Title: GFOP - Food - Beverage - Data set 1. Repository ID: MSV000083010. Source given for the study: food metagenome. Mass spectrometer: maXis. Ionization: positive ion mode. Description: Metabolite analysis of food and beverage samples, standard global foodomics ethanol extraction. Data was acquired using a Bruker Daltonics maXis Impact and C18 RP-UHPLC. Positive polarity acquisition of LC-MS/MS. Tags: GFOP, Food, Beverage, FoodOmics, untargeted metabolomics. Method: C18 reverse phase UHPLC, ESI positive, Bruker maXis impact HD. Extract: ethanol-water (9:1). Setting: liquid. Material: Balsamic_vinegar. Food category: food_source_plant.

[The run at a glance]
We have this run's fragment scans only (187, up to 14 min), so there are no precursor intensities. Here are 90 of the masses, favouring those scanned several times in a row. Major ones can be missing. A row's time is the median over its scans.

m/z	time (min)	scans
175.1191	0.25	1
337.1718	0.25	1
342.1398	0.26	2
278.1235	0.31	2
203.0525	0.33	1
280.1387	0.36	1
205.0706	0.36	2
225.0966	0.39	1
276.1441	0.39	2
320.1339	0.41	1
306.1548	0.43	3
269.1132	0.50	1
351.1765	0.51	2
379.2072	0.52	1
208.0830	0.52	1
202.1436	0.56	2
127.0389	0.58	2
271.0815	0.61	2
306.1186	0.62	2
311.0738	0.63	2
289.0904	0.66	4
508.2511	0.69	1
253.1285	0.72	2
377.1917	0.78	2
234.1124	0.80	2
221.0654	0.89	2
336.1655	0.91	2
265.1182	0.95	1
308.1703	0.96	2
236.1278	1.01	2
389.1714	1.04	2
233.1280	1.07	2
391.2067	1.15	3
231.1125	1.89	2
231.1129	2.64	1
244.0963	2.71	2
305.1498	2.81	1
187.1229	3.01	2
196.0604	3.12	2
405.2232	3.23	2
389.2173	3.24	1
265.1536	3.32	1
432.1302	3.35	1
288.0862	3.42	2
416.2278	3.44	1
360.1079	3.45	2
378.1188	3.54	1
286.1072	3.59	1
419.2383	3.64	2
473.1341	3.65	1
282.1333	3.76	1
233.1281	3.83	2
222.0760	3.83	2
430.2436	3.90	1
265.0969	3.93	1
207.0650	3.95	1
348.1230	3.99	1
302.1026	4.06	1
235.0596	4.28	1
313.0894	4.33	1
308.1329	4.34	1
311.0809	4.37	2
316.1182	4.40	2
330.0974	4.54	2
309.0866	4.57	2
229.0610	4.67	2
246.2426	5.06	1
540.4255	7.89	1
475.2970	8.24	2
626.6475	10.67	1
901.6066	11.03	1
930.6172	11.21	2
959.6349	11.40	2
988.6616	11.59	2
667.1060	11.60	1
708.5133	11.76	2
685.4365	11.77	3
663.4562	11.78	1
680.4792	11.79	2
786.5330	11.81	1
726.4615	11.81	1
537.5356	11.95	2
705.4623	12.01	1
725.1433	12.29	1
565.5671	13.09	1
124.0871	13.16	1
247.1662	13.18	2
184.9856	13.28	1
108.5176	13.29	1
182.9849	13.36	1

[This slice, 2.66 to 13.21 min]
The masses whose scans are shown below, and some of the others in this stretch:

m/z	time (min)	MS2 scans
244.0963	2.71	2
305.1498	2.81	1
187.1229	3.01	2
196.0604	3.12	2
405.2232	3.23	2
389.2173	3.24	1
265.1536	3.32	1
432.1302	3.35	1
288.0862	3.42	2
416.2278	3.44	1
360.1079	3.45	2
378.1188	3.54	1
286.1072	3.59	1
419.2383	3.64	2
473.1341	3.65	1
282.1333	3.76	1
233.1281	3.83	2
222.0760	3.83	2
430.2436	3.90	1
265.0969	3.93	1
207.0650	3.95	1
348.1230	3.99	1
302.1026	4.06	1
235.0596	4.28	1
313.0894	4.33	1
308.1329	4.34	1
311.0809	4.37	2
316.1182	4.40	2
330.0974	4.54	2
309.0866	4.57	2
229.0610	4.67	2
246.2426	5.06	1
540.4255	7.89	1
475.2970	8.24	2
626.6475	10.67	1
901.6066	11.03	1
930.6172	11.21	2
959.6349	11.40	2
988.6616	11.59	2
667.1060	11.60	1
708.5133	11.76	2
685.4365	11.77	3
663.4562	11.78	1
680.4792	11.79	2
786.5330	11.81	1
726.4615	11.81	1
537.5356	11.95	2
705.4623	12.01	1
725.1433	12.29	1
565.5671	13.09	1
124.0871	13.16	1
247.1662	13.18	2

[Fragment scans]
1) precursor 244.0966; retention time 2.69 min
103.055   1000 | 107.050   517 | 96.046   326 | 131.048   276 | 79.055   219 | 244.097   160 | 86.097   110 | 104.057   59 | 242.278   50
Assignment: Ion formula C14H14NO3+; adduct and structure open. Estimated probability 0.94.
Peak formulas, by exact mass: 103.055 = C8H7+ | 107.050 = C7H7O+ | 131.048 = C9H7O+ | 244.097 = precursor

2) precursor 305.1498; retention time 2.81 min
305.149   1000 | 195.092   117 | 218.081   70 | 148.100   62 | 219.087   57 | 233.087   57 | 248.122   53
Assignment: Tentative composition C16H21N2O4+. Another ion of the same compound would help confirm this. Estimated probability 0.50.
Peak formulas, by exact mass: 148.100 = C9H12N2+• | 195.092 = C13H11N2+ | 218.081 = C12H12NO3+ loss of C4H9NO | 305.149 = precursor

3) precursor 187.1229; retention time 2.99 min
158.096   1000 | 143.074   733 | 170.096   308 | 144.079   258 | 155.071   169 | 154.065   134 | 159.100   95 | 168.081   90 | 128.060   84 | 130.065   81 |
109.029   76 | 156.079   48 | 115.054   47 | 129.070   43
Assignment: [M+H]+ of C12H14N2; best candidate, uncertain: Tetrahydroharman, CC1NCCc2c1[nH]c1ccccc21. Estimated probability 0.63.
Ranked candidates for C12H14N2 [M+H]+: Tetrahydroharman, CC1NCCc2c1[nH]c1ccccc21 (0.63) | 1-methyl-2,3,4,5-tetrahydro-1H-pyrido[4,3-b]indole, CC1NCCc2[nH]c3ccccc3c21 (0.06) | none of these (0.31)
Peak formulas, by exact mass: 115.054 = C9H7+ loss of C3H8N2 | 129.070 = C10H9+ loss of C2H6N2 | 130.065 = C9H8N+ loss of C3H7N | 143.074 = C10H9N+• | 158.096 = C11H12N+ loss of CH3N | 170.096 = C12H12N+ loss of NH3

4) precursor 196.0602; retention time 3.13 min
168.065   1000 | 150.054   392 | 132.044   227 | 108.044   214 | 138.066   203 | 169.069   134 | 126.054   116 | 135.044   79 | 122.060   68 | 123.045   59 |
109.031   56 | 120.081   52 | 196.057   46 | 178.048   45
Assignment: C9H10NO4+; most likely C9H9NO4 as [M+H]+. No structure assigned. Estimated probability 0.92.
Peak formulas, by exact mass: 108.044 = C6H6NO+ loss of C3H4O3 | 122.060 = C7H8NO+ loss of C2H2O3 | 123.045 = C7H7O2+ loss of C2H3NO2 | 126.054 = C6H8NO2+ loss of C3H2O2 | 132.044 = C8H6NO+ loss of CH2O2 + H2O | 135.044 = C8H7O2+ loss of CH3NO2 | 168.065 = C8H10NO3+ loss of CO

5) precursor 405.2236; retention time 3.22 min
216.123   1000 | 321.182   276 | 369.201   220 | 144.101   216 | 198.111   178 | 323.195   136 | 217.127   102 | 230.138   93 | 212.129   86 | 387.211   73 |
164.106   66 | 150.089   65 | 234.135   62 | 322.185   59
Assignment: Losses from the precursor: 2 H2O to 369.201. Formula candidates: C18H33N2O8+ 0.62. If right, neutral C18H32N2O8, [M+H]+. Assuming C18H33N2O8+: assigned product ions: 387.211 C18H31N2O7+, 369.201 C18H29N2O6+, 323.195 C17H27N2O4+, 321.182 C17H25N2O4+, 234.135 C10H20NO5+, 230.138 C11H20NO4+, 216.123 C10H18NO4+, 212.129 C11H18NO3+, 198.111 C10H16NO3+, 144.101 C7H14NO2+. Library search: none.

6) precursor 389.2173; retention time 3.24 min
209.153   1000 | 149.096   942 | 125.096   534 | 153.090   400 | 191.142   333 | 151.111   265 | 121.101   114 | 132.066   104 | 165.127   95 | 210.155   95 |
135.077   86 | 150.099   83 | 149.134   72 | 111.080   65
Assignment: C19H33O8+; most likely C19H32O8 as [M+H]+. No structure assigned. Estimated probability 0.99. Class: Fatty Acyls.
Peak formulas, by exact mass: 111.080 = C7H11O+ | 121.101 = C9H13+ | 125.096 = C8H13O+ | 149.096 = C10H13O+ | 151.111 = C10H15O+ | 153.090 = C9H13O2+ | 165.127 = C11H17O+ | 191.142 = C13H19O+ | 209.153 = C13H21O2+

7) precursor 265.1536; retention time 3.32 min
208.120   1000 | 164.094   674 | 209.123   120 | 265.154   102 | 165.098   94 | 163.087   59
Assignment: Formula candidates: C14H21N2O3+ 0.25. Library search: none.

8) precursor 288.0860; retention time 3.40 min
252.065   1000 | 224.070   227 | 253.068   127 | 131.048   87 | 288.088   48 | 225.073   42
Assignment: Ion formula C15H14NO5+; adduct and structure open. Estimated probability 0.97.
Peak formulas, by exact mass: 224.070 = C14H10NO2+ loss of CH2O2 + H2O | 252.065 = C15H10NO3+ loss of 2 H2O | 288.088 = precursor

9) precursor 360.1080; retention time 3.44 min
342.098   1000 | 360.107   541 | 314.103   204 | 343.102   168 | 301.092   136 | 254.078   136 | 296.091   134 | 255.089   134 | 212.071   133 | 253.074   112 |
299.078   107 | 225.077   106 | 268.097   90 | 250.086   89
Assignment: C18H18NO7+; most likely C18H17NO7 as [M+H]+. No structure assigned. Estimated probability 0.92. Class: Carboxylic acids and derivatives. This scan alone may not settle the call.
Peak formulas, by exact mass: 212.071 = C13H10NO2+ | 225.077 = C11H13O5+ | 250.086 = C16H12NO2+ | 253.074 = C15H11NO3+• | 254.078 = C12H14O6+• | 255.089 = C15H13NO3+• | 268.097 = C16H14NO3+ loss of C2H4O4 | 296.091 = C17H14NO4+ loss of CH2O2 + H2O | 299.078 = C16H13NO5+• | 314.103 = C17H16NO5+ loss of CH2O2 | 342.098 = C18H16NO6+ loss of H2O | 360.107 = precursor

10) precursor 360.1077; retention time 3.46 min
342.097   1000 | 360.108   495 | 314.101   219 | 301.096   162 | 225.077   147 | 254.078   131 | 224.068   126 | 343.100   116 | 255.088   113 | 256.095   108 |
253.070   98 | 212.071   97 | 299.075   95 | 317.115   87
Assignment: C18H18NO7+; most likely C18H17NO7 as [M+H]+. No structure assigned. This scan alone may not settle the call. Estimated probability 0.90.
Peak formulas, by exact mass: 212.071 = C13H10NO2+ | 224.068 = C11H12O5+• | 225.077 = C14H11NO2+• | 253.070 = C12H13O6+ | 254.078 = C12H14O6+• | 255.088 = C15H13NO3+• | 301.096 = C16H15NO5+• | 314.101 = C17H16NO5+ loss of CH2O2 | 342.097 = C18H16NO6+ loss of H2O | 360.108 = precursor

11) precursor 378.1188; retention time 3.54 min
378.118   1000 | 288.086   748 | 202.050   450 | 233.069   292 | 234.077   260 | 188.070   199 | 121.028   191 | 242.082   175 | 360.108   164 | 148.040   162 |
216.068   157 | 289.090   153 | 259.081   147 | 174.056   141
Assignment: Ion formula C18H20NO8+; adduct and structure open. Estimated probability 0.93.
Peak formulas, by exact mass: 121.028 = C7H5O2+ | 148.040 = C8H6NO2+ | 174.056 = C10H8NO2+ | 188.070 = C11H10NO2+ | 202.050 = C11H8NO3+ | 233.069 = C12H11NO4+• | 234.077 = C12H12NO4+ | 242.082 = C14H12NO3+ | 259.081 = C11H15O7+ | 288.086 = C15H14NO5+ loss of C3H6O3 | 360.108 = C18H18NO7+ loss of H2O | 378.118 = precursor

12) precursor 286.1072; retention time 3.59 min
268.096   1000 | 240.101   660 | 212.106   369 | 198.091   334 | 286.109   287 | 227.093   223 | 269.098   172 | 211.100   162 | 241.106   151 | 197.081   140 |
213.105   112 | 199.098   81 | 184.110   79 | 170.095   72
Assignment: C16H16NO4+; most likely C16H15NO4 as [M+H]+. No structure assigned. Estimated probability 1.00.
Ranked candidates for C16H15NO4 [M+H]+: Coumarin 343, O=C(O)c1cc2cc3c4c(c2oc1=O)CCCN4CCC3 (0.41) | Cc1c2c(nc3c1C(=O)C(=CO)CC3)CCC(=CO)C2=O (0.06) | Colletopyrandione, Cc1oc(=O)c(C2=Nc3ccccc3C2(C)O)c(O)c1C (0.05) | Cc1c(CCO)c(=O)oc2c1c(=O)n(C)c1ccccc21 (0.03) | none of these (0.45)
Peak formulas, by exact mass: 170.095 = C12H12N+ | 197.081 = C10H13O4+ loss of C6H3N | 198.091 = C13H12NO+ loss of C3H4O3 | 211.100 = C14H13NO+• | 212.106 = C14H14NO+ loss of C2H2O3 | 227.093 = C14H13NO2+• | 240.101 = C15H14NO2+ loss of CH2O2 | 268.096 = C16H14NO3+ loss of H2O | 286.109 = precursor

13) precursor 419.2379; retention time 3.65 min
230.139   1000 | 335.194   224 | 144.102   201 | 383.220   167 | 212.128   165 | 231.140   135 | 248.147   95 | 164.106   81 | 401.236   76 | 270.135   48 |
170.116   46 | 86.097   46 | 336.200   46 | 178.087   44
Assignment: C19H35N2O8+; most likely C19H34N2O8 as [M+H]+. No structure assigned. Estimated probability 0.80.
Peak formulas, by exact mass: 86.097 = C5H12N+ | 144.102 = C7H14NO2+ | 178.087 = C10H12NO2+ | 212.128 = C11H18NO3+ | 230.139 = C11H20NO4+ | 270.135 = C13H20NO5+ | 383.220 = C19H31N2O6+ loss of 2 H2O

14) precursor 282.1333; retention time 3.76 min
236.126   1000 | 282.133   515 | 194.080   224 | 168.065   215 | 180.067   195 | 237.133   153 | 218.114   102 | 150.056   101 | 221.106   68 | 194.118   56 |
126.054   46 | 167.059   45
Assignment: C14H20NO5+; most likely C14H19NO5 as [M+H]+. No structure assigned.

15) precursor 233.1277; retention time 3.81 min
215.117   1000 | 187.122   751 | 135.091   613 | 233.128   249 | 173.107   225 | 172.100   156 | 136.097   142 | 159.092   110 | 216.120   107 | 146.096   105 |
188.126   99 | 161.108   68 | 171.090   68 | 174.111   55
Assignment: C13H17N2O2+; most likely C13H16N2O2 as [M+H]+. No structure assigned. Estimated probability 0.97.
Ranked candidates for C13H16N2O2 [M+H]+: Cc1nc(C)c(Cc2ccc(CO)o2)nc1C (in silico) (0.12) | 1-(furan-2-yl)-2-(3,5,6-trimethylpyrazin-2-yl)ethanol, Cc1nc(C)c(CC(O)c2ccco2)nc1C (0.04) | none of these (0.84)
Peak formulas, by exact mass: 135.091 = C8H11N2+ loss of C5H6O2 | 146.096 = C10H12N+ loss of C3H5NO2 | 159.092 = C10H11N2+ loss of C3H6O2 | 161.108 = C10H13N2+ loss of C3H4O2 | 172.100 = C11H12N2+• | 173.107 = C11H13N2+ loss of C2H4O2 | 187.122 = C12H15N2+ loss of CH2O2 | 215.117 = C13H15N2O+ loss of H2O | 233.128 = precursor

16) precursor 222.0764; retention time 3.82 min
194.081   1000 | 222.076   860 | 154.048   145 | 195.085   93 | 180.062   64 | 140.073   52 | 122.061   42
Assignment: Tentative composition C11H12NO4+. This spectrum alone may not be enough to confirm it. Estimated probability 0.77.
Peak formulas, by exact mass: 194.081 = C10H12NO3+ loss of CO | 222.076 = precursor

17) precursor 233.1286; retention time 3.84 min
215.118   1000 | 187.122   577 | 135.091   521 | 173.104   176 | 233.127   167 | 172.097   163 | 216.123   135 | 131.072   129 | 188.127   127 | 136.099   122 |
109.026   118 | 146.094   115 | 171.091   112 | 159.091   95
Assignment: [M+H]+ of C13H16N2O2, probably Tryptophan ethyl ester, CCOC(=O)C(N)Cc1c[nH]c2ccccc12. Estimated probability 0.71. Class: Carboxylic acids and derivatives. This scan alone may not settle the call.
Ranked candidates for C13H16N2O2 [M+H]+: Tryptophan ethyl ester, CCOC(=O)C(N)Cc1c[nH]c2ccccc12 (0.71) | none of these (0.29)
Peak formulas, by exact mass: 131.072 = C9H9N+• | 135.091 = C8H11N2+ loss of C5H6O2 | 136.099 = C8H12N2+• | 159.091 = C10H11N2+ tryptophan immonium | 171.091 = C11H11N2+ loss of C2H6O2 | 215.118 = C13H15N2O+ loss of H2O | 233.127 = precursor

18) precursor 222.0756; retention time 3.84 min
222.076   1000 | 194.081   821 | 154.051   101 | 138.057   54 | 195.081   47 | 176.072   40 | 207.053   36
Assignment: Level 4: C11H11NO4 | [M+H]+.
Peak formulas, by exact mass: 154.051 = C7H8NO3+ loss of C4H4O | 194.081 = C10H12NO3+ loss of CO | 222.076 = precursor

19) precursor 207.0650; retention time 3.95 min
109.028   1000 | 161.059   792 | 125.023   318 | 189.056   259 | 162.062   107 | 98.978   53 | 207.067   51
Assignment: C11H11O4+; most likely C11H10O4 as [M+H]+. No structure assigned. Estimated probability 0.73.
Peak formulas, by exact mass: 109.028 = C6H5O2+ loss of C5H6O2 | 125.023 = C6H5O3+ loss of C5H6O | 161.059 = C10H9O2+ loss of CH2O2 | 189.056 = C11H9O3+ loss of H2O | 207.067 = precursor

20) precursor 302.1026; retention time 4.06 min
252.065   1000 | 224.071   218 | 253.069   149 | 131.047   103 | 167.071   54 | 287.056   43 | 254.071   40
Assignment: Tentative composition C16H16NO5+. Estimated probability 0.75.
Ranked candidates for C16H15NO5 [M+H]+: COC(=O)c1ccc(C(O)c2cccc(N)c2)cc1C(=O)O (0.13) | none of these (0.87)
Peak formulas, by exact mass: 167.071 = C9H11O3+ | 224.071 = C14H10NO2+ loss of C2H6O3 | 252.065 = C15H10NO3+

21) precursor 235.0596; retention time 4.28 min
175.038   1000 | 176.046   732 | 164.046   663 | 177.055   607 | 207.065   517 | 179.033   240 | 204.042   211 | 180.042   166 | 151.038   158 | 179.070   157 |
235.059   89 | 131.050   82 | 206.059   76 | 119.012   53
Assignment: Ion formula C12H11O5+; adduct and structure open. Estimated probability 0.99.
Ranked candidates for C12H10O5 [M+H]+: COCc1cc(=O)oc2cc3c(cc12)OCO3 (in silico) (0.11) | none of these (0.89)
Peak formulas, by exact mass: 131.050 = C9H7O+ | 164.046 = C9H8O3+• | 175.038 = C10H7O3+ loss of C2H4O2 | 176.046 = C10H8O3+• | 177.055 = C10H9O3+ loss of C2H2O2 | 179.070 = C10H11O3+ loss of C2O2 | 180.042 = C9H8O4+• | 204.042 = C11H8O4+• | 207.065 = C11H11O4+ loss of CO | 235.059 = precursor

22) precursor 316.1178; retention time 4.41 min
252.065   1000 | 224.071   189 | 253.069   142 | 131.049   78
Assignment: C17H18NO5+; most likely C17H17NO5 as [M+H]+. No structure assigned. Estimated probability 0.96.
Peak formulas, by exact mass: 131.049 = C9H7O+ | 224.071 = C14H10NO2+ loss of C3H8O3 | 252.065 = C15H10NO3+

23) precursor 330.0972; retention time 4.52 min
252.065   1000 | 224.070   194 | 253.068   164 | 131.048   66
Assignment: Ion formula C17H16NO6+; adduct and structure open. Estimated probability 0.95.
Peak formulas, by exact mass: 131.048 = C9H7O+ | 224.070 = C14H10NO2+ | 252.065 = C15H10NO3+ loss of C2H6O3

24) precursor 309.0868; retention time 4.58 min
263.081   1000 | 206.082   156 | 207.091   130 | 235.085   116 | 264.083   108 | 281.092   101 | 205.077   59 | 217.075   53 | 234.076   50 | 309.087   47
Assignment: [M+H]+ of C17H12N2O4, probably Flazin, O=C(O)c1cc2c([nH]c3ccccc32)c(-c2ccc(CO)o2)n1. Estimated probability 0.81. Class: Harmala alkaloids.
Ranked candidates for C17H12N2O4 [M+H]+: Flazin, O=C(O)c1cc2c([nH]c3ccccc32)c(-c2ccc(CO)o2)n1 (0.81) | none of these (0.19)
Peak formulas, by exact mass: 205.077 = C14H9N2+ | 207.091 = C14H11N2+ | 217.075 = C15H9N2+ loss of C2H4O4 | 235.085 = C15H11N2O+ loss of C2H2O3 | 263.081 = C16H11N2O2+ loss of CH2O2 | 281.092 = C16H13N2O3+ loss of CO | 309.087 = precursor

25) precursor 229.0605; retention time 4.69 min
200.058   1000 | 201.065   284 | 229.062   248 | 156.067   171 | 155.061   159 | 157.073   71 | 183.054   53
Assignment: C12H9N2O3+; most likely C12H8N2O3 as [M+H]+. No structure assigned. Estimated probability 0.99.
Peak formulas, by exact mass: 155.061 = C10H7N2+ loss of C2H2O3 | 183.054 = C11H7N2O+ loss of CH2O2 | 200.058 = C11H8N2O2+• | 201.065 = C11H9N2O2+ loss of CO | 229.062 = precursor

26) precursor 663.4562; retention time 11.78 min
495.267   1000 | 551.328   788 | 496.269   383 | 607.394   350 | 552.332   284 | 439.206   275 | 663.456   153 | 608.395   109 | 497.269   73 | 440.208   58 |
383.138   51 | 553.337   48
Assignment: Tris(2,4-di-tert-butylphenyl)phosphate, C42H63O4P, [M+H]+, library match (level 2). SMILES CC(C)(C)c1ccc(OP(=O)(Oc2ccc(C(C)(C)C)cc2C(C)(C)C)Oc2ccc(C(C)(C)C)cc2C(C)(C)C)c(C(C)(C)C)c1. Compound class: Organic acids and derivatives / Organic phosphoric acids and derivatives.
Peak formulas, by exact mass: 439.206 = C26H32O4P+ | 495.267 = C30H40O4P+ | 551.328 = C34H48O4P+ | 607.394 = C38H56O4P+ loss of C4H8 | 663.456 = precursor

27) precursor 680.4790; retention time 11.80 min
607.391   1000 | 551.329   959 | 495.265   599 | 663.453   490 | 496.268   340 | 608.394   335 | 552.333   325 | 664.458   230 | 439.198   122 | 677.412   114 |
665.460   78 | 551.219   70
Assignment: Elutes with scan 26, and together they fit one molecule, C42H63O4P, as [M+H]+ there and [M+NH4]+ here. [M+NH4]+ of C42H63O4P, probably Tris(2,4-di-tert-butylphenyl)phosphate, CC(C)(C)c1ccc(OP(=O)(Oc2ccc(C(C)(C)C)cc2C(C)(C)C)Oc2ccc(C(C)(C)C)cc2C(C)(C)C)c(C(C)(C)C)c1. Estimated probability 0.80. Class: Organic phosphoric acids and derivatives.
Ranked candidates for C42H63O4P [M+NH4]+: Tris(2,4-di-tert-butylphenyl)phosphate, CC(C)(C)c1ccc(OP(=O)(Oc2ccc(C(C)(C)C)cc2C(C)(C)C)Oc2ccc(C(C)(C)C)cc2C(C)(C)C)c(C(C)(C)C)c1 (0.80) | none of these (0.20)
Peak formulas, by exact mass: 495.265 = C30H40O4P+ | 551.329 = C34H48O4P+ | 607.391 = C38H56O4P+ loss of C4H11N | 663.453 = C42H64O4P+ loss of NH3

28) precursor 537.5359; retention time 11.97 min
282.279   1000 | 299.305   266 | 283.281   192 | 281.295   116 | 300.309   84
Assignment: Tentatively N-[2-(hexadecanoylamino)ethyl]hexadecanamide, CCCCCCCCCCCCCCCC(=O)NCCNC(=O)CCCCCCCCCCCCCCC or a related isomer (C34H68N2O2, [M+H]+). This scan alone may not settle the call. Estimated probability 0.60.
Peak formulas, by exact mass: 281.295 = C18H37N2+ | 282.279 = C18H36NO+ | 299.305 = C18H39N2O+

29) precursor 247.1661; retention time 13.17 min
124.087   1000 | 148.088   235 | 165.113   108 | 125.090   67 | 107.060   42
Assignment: Tentative composition C12H19N6+. Estimated probability 0.74.
Peak formulas, by exact mass: 107.060 = C6H7N2+ | 124.087 = C6H10N3+ | 148.088 = C8H10N3+ loss of C4H9N3 | 165.113 = C8H13N4+ loss of C4H6N2

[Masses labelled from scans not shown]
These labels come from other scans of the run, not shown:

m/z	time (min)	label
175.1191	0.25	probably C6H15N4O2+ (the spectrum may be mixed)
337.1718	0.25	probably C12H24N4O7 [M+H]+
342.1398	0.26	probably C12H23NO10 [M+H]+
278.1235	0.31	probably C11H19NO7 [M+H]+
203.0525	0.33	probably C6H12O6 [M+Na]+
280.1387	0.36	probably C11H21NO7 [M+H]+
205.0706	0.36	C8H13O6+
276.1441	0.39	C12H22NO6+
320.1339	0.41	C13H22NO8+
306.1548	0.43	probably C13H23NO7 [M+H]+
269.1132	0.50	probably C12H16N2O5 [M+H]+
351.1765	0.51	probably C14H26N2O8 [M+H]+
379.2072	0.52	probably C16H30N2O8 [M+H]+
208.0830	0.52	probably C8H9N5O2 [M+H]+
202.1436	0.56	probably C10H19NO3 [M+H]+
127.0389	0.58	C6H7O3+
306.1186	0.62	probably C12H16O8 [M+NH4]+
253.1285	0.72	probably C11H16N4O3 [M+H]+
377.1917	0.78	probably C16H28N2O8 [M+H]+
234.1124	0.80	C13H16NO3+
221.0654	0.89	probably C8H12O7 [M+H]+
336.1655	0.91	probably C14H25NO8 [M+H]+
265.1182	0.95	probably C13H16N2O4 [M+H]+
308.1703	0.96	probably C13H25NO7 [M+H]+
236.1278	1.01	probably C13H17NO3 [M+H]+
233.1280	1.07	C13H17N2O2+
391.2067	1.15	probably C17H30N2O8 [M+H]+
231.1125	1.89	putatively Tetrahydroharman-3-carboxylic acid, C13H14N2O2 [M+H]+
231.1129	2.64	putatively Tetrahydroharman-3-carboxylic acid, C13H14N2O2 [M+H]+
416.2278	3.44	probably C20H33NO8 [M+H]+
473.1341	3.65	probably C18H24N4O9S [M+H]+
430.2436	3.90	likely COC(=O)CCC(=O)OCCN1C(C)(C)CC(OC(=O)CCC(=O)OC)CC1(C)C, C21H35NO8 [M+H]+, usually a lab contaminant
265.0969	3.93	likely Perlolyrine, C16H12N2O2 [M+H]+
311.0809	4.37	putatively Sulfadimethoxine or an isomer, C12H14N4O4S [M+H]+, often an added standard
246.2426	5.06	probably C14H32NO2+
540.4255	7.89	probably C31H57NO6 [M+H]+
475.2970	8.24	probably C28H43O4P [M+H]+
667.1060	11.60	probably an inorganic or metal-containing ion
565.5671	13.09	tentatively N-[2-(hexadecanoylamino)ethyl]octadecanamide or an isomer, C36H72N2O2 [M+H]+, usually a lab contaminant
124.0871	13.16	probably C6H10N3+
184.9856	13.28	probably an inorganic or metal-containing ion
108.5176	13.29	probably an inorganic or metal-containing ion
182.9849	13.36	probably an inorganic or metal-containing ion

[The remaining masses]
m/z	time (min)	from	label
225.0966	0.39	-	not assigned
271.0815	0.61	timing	probably [M+H-H2O]+ of the molecule that gives 306.1186 (C12H16O8)
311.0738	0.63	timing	probably [M+Na]+ of the molecule that gives 306.1186 (C12H16O8)
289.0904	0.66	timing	probably [M+H]+ of the molecule that gives 306.1186 (C12H16O8)
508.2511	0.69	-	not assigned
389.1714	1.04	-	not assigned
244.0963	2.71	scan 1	C14H14NO3+
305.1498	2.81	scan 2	tentatively C16H21N2O4+
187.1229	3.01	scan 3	tentatively Tetrahydroharman, C12H14N2 [M+H]+
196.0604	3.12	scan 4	probably C9H9NO4 [M+H]+
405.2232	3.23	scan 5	not assigned
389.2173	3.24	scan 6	probably C19H32O8 [M+H]+
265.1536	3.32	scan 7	not assigned
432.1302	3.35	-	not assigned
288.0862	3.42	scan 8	C15H14NO5+
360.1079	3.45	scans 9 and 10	probably C18H17NO7 [M+H]+
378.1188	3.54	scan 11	C18H20NO8+
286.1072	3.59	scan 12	probably C16H15NO4 [M+H]+
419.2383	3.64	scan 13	probably C19H34N2O8 [M+H]+
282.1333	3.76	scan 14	probably C14H19NO5 [M+H]+
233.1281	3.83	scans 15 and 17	likely Tryptophan ethyl ester, C13H16N2O2 [M+H]+
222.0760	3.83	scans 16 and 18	probably C11H11NO4 [M+H]+
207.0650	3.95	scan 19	probably C11H10O4 [M+H]+
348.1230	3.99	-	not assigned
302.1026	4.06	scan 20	tentatively C16H16NO5+
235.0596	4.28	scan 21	C12H11O5+
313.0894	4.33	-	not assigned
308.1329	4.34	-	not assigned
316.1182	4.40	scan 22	probably C17H17NO5 [M+H]+
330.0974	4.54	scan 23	C17H16NO6+
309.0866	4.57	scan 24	likely Flazin, C17H12N2O4 [M+H]+
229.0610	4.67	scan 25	probably C12H8N2O3 [M+H]+
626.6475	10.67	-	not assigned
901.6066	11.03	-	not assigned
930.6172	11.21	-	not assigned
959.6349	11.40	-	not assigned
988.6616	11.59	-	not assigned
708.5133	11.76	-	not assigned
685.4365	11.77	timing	probably [M+Na]+ of the molecule that gives 663.4562 (putatively Tris(2,4-di-tert-butylphenyl)phosphate), usually a lab contaminant
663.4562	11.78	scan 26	putatively Tris(2,4-di-tert-butylphenyl)phosphate, C42H63O4P [M+H]+, usually a lab contaminant
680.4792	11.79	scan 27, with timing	probably [M+NH4]+ of the molecule that gives 663.4562 (putatively Tris(2,4-di-tert-butylphenyl)phosphate), usually a lab contaminant
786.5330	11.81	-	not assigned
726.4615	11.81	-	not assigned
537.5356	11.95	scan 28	tentatively N-[2-(hexadecanoylamino)ethyl]hexadecanamide or an isomer, C34H68N2O2 [M+H]+, usually a lab contaminant
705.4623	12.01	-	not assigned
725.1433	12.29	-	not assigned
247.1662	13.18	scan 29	tentatively C12H19N6+

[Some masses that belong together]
- At 0.62 min, 4 masses probably come from one molecule, C12H16O8: 306.1186 [M+NH4]+, 289.0904 [M+H]+, 311.0738 [M+Na]+ and 271.0815 [M+H-H2O]+.
- At 11.78 min, 3 masses probably come from one molecule, putatively Tris(2,4-di-tert-butylphenyl)phosphate (C42H63O4P), usually a lab contaminant: 663.4562 [M+H]+, 685.4365 [M+Na]+ and 680.4792 [M+NH4]+.